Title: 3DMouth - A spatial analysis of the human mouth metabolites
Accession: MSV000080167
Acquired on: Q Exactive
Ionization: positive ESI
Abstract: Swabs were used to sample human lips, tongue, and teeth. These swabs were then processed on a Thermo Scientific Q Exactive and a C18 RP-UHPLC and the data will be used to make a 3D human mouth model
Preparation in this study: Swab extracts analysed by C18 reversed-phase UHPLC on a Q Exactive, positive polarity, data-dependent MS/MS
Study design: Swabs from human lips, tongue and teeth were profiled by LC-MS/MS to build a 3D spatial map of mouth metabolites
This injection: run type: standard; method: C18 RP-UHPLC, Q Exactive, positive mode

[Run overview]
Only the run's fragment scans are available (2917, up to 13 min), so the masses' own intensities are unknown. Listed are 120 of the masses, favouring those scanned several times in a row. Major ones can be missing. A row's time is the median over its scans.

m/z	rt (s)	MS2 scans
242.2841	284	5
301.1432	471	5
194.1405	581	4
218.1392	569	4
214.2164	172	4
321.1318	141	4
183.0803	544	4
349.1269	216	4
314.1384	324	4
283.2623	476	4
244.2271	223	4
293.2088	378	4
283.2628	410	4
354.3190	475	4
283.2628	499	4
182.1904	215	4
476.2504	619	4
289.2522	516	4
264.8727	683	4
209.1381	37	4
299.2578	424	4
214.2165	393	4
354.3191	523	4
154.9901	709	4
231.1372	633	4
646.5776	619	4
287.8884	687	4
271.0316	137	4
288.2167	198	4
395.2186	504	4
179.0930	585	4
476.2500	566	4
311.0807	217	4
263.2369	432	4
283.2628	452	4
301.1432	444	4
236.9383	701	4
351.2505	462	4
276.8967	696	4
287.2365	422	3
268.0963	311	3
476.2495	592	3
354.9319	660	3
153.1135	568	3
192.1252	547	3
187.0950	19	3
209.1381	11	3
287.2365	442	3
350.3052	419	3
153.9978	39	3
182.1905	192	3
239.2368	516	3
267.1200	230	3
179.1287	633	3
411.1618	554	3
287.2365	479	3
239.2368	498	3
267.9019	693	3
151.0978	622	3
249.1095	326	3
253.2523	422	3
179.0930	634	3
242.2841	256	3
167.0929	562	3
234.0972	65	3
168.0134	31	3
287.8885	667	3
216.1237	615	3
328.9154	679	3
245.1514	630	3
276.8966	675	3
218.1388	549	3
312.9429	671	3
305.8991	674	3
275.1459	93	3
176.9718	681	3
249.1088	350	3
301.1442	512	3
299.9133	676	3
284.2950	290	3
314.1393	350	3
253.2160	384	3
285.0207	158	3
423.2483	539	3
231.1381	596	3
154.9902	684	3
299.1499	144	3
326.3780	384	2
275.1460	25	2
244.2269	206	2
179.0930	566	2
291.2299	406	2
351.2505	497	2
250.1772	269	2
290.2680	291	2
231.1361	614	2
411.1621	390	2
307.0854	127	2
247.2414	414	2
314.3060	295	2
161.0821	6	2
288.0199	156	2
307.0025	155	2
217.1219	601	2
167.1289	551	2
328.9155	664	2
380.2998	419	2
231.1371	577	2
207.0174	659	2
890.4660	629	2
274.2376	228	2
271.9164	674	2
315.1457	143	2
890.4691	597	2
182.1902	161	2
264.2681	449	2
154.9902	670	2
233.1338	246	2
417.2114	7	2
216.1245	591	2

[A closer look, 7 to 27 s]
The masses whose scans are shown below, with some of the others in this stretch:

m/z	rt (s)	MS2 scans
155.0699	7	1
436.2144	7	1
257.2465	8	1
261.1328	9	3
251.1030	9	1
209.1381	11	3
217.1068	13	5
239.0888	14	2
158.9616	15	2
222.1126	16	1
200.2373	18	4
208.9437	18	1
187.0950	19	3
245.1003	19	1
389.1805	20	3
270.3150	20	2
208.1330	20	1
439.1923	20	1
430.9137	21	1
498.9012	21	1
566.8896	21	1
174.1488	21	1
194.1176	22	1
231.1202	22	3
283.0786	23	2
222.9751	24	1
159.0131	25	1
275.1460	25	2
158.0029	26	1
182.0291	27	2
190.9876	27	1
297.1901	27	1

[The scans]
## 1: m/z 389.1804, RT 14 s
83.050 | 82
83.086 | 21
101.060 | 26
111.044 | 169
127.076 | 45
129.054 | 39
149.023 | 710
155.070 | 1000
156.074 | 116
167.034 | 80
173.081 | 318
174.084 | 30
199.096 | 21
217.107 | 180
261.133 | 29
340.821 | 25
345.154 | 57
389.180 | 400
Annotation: Tentatively 1,4,7,14,17-pentaoxacyclotricosane-8,13,18,23-tetrone, O=C1CCCCC(=O)OCCOC(=O)CCCCC(=O)OCCOCCO1 (C18H28O9, [M+H]+).
Possible structures for C18H28O9 [M+H]+ (probability):
  65% 1,4,7,14,17-pentaoxacyclotricosane-8,13,18,23-tetrone, O=C1CCCCC(=O)OCCOC(=O)CCCCC(=O)OCCOCCO1
  35% not listed
Fragment ions:
  m/z 83.050 C5H7O+
  m/z 111.044 C6H7O2+
  m/z 127.076 C7H11O2+
  m/z 149.023 C8H5O3+
  m/z 155.070 C8H11O3+
  m/z 167.034 C8H7O4+
  m/z 173.081 C8H13O4+
  m/z 217.107 C10H17O5+
  m/z 345.154 C16H25O8+ (C2H4O lost)
  m/z 389.180 C18H29O9+ (precursor)

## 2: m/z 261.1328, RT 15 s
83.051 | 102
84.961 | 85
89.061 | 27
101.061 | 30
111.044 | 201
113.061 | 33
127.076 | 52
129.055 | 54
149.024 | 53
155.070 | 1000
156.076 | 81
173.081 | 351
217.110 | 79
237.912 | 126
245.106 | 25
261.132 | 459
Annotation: Likely magnesium adduct ion: MgC12H19N3O2+.

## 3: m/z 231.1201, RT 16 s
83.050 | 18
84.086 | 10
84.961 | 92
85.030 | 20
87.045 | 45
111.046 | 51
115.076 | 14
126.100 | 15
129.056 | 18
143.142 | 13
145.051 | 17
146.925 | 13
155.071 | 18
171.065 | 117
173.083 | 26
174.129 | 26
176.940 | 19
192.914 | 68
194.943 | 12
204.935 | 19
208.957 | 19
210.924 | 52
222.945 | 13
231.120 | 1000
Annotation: Best ion formula, uncertain: C9H20NaO5+. This scan alone may not settle the call.

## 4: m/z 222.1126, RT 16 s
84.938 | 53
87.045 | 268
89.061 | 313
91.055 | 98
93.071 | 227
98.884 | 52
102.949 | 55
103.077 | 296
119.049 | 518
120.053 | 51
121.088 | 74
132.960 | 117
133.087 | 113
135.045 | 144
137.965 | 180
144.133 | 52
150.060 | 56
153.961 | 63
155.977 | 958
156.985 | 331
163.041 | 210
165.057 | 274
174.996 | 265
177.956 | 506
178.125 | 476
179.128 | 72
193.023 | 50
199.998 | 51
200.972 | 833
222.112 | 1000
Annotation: The ion is C12H16NO3+. This scan alone may not settle the call.

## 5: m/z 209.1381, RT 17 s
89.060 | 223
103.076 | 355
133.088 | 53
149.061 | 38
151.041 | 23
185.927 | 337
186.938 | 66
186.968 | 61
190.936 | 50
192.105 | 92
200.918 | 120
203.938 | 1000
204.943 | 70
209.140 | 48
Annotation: The ion is C9H21O5+. Much of the strong signal is not assigned to this ion.

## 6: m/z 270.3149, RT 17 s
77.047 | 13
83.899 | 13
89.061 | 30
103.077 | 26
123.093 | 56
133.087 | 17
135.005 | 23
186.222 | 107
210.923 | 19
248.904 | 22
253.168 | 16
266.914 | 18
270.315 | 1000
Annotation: The ion is C18H40N+. This scan alone may not settle the call.

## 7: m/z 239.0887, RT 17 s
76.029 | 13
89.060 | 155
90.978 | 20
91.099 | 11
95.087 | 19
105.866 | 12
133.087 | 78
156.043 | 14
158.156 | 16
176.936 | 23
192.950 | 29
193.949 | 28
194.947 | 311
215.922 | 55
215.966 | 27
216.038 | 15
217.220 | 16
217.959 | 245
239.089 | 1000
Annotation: Best ion formula, uncertain: C10H16NaO5+. Another ion of the same compound would help confirm this.

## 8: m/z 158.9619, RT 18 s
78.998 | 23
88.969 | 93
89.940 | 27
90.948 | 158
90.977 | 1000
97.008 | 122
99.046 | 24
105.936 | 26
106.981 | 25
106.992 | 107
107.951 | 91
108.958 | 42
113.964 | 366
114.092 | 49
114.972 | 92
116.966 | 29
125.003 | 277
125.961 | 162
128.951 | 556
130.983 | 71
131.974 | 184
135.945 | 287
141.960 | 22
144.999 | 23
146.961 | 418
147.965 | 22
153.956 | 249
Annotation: Likely salt cluster ion.

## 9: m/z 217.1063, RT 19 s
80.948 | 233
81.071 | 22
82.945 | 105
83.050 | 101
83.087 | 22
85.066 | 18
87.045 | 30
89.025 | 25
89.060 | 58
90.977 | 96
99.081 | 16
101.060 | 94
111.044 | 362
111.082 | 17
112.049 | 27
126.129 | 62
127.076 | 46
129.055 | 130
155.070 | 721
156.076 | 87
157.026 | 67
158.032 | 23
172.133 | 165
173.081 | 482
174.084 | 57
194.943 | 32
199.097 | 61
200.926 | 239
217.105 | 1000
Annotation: Fragments with one fitting formula: 89.060 C4H9O2+.

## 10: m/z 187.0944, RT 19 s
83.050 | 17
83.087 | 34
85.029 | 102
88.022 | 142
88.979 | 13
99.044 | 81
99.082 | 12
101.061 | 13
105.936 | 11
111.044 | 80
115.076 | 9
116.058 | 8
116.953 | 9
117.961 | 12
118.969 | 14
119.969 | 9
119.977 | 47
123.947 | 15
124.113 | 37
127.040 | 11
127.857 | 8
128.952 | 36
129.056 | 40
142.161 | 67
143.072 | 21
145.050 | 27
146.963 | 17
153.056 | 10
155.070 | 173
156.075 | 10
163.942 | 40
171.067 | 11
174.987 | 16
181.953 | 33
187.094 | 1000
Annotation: Likely inorganic or metal-containing ion. This scan alone may not settle the call.

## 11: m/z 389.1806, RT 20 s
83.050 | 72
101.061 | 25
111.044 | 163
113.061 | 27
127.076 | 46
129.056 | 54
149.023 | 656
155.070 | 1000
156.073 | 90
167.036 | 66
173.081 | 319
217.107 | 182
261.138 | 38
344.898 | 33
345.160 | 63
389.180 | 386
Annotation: Tentatively 1,4,7,14,17-pentaoxacyclotricosane-8,13,18,23-tetrone, O=C1CCCCC(=O)OCCOC(=O)CCCCC(=O)OCCOCCO1 (C18H28O9, [M+H]+).
Possible structures for C18H28O9 [M+H]+ (probability):
  65% 1,4,7,14,17-pentaoxacyclotricosane-8,13,18,23-tetrone, O=C1CCCCC(=O)OCCOC(=O)CCCCC(=O)OCCOCCO1
  35% not listed
Fragment ions:
  m/z 83.050 C5H7O+
  m/z 111.044 C6H7O2+
  m/z 127.076 C7H11O2+
  m/z 149.023 C8H5O3+
  m/z 155.070 C8H11O3+
  m/z 173.081 C8H13O4+
  m/z 217.107 C10H17O5+
  m/z 389.180 C18H29O9+ (precursor)

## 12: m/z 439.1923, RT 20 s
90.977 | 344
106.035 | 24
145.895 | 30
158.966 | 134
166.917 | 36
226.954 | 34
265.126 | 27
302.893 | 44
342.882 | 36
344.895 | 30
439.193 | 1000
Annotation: Best ion formula, uncertain: C20H32NaO9+. Another ion of the same compound would help confirm this.

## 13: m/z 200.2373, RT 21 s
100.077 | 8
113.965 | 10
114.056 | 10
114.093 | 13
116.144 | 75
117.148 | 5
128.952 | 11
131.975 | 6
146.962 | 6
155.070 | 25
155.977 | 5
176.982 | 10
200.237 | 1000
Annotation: Best ion formula, uncertain: C13H30N+.

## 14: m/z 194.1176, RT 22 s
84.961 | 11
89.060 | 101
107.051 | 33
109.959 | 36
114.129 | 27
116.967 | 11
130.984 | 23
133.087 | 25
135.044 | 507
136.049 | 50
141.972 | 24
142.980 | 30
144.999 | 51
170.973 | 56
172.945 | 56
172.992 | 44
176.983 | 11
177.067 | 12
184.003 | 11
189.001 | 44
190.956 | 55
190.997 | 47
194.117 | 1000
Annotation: Best ion formula, uncertain: C11H16NO2+. This scan alone may not settle the call.
Fragment ions:
  m/z 107.051 C7H7O+ (C4H9NO lost)
  m/z 135.044 C8H7O2+ (C3H9N lost)
  m/z 194.117 C11H16NO2+ (precursor)

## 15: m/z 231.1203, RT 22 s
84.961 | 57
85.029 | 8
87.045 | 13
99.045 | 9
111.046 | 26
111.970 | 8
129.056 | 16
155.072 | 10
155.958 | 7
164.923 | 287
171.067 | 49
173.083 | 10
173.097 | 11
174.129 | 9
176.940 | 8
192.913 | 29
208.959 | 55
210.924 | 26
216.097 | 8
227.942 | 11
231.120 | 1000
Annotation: Best ion formula, uncertain: C9H20NaO5+. This scan alone may not settle the call.

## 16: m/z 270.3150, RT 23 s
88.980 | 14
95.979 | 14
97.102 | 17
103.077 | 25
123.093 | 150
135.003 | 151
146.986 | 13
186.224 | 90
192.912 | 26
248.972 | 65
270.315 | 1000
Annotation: Best ion formula, uncertain: C18H40N+. This scan alone may not settle the call.

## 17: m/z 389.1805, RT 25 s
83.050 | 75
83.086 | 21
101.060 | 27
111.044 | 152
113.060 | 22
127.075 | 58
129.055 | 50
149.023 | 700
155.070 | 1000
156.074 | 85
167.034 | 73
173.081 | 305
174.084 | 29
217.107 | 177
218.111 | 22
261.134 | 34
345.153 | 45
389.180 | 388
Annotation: Tentatively 1,4,7,14,17-pentaoxacyclotricosane-8,13,18,23-tetrone, O=C1CCCCC(=O)OCCOC(=O)CCCCC(=O)OCCOCCO1 (C18H28O9, [M+H]+).
Possible structures for C18H28O9 [M+H]+ (probability):
  65% 1,4,7,14,17-pentaoxacyclotricosane-8,13,18,23-tetrone, O=C1CCCCC(=O)OCCOC(=O)CCCCC(=O)OCCOCCO1
  35% not listed
Fragment ions:
  m/z 83.050 C5H7O+
  m/z 111.044 C6H7O2+
  m/z 127.075 C7H11O2+
  m/z 129.055 C6H9O3+
  m/z 149.023 C8H5O3+
  m/z 155.070 C8H11O3+
  m/z 167.034 C8H7O4+
  m/z 173.081 C8H13O4+
  m/z 217.107 C10H17O5+
  m/z 389.180 C18H29O9+ (precursor)

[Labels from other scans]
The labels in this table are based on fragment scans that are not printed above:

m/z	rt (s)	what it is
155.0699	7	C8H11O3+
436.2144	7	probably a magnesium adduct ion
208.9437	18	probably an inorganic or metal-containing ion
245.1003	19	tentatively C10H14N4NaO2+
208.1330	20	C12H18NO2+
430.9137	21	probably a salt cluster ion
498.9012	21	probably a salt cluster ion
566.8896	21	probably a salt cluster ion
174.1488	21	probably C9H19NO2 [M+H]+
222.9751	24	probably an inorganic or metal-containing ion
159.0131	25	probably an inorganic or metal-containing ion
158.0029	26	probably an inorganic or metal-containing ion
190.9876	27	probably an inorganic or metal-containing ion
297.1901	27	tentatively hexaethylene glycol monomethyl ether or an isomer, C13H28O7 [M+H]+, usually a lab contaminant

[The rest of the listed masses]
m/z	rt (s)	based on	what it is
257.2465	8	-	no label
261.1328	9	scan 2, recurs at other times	probably a magnesium adduct ion (perhaps background, or a peak's tail)
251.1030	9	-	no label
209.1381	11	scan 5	probably C9H21O5+ (the spectrum may be mixed)
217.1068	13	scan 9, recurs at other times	no label (perhaps background, or a peak's tail)
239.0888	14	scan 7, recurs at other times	tentatively C10H16NaO5+ (perhaps background, or a peak's tail)
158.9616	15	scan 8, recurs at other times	probably a salt cluster ion (perhaps background, or a peak's tail)
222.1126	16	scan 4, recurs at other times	probably C12H16NO3+ (perhaps background, or a peak's tail)
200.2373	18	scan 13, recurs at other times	tentatively C13H30N+ (perhaps background, or a peak's tail)
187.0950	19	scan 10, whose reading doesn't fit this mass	no label
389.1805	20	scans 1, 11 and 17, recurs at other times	tentatively 1,4,7,14,17-pentaoxacyclotricosane-8,13,18,23-tetrone, C18H28O9 [M+H]+, usually a lab contaminant (perhaps background, or a peak's tail)
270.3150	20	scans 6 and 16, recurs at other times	probably C18H40N+ (perhaps background, or a peak's tail)
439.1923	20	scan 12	tentatively C20H32NaO9+
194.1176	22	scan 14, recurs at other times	tentatively C11H16NO2+ (perhaps background, or a peak's tail)
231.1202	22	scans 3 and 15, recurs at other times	tentatively C9H20NaO5+ (perhaps background, or a peak's tail)
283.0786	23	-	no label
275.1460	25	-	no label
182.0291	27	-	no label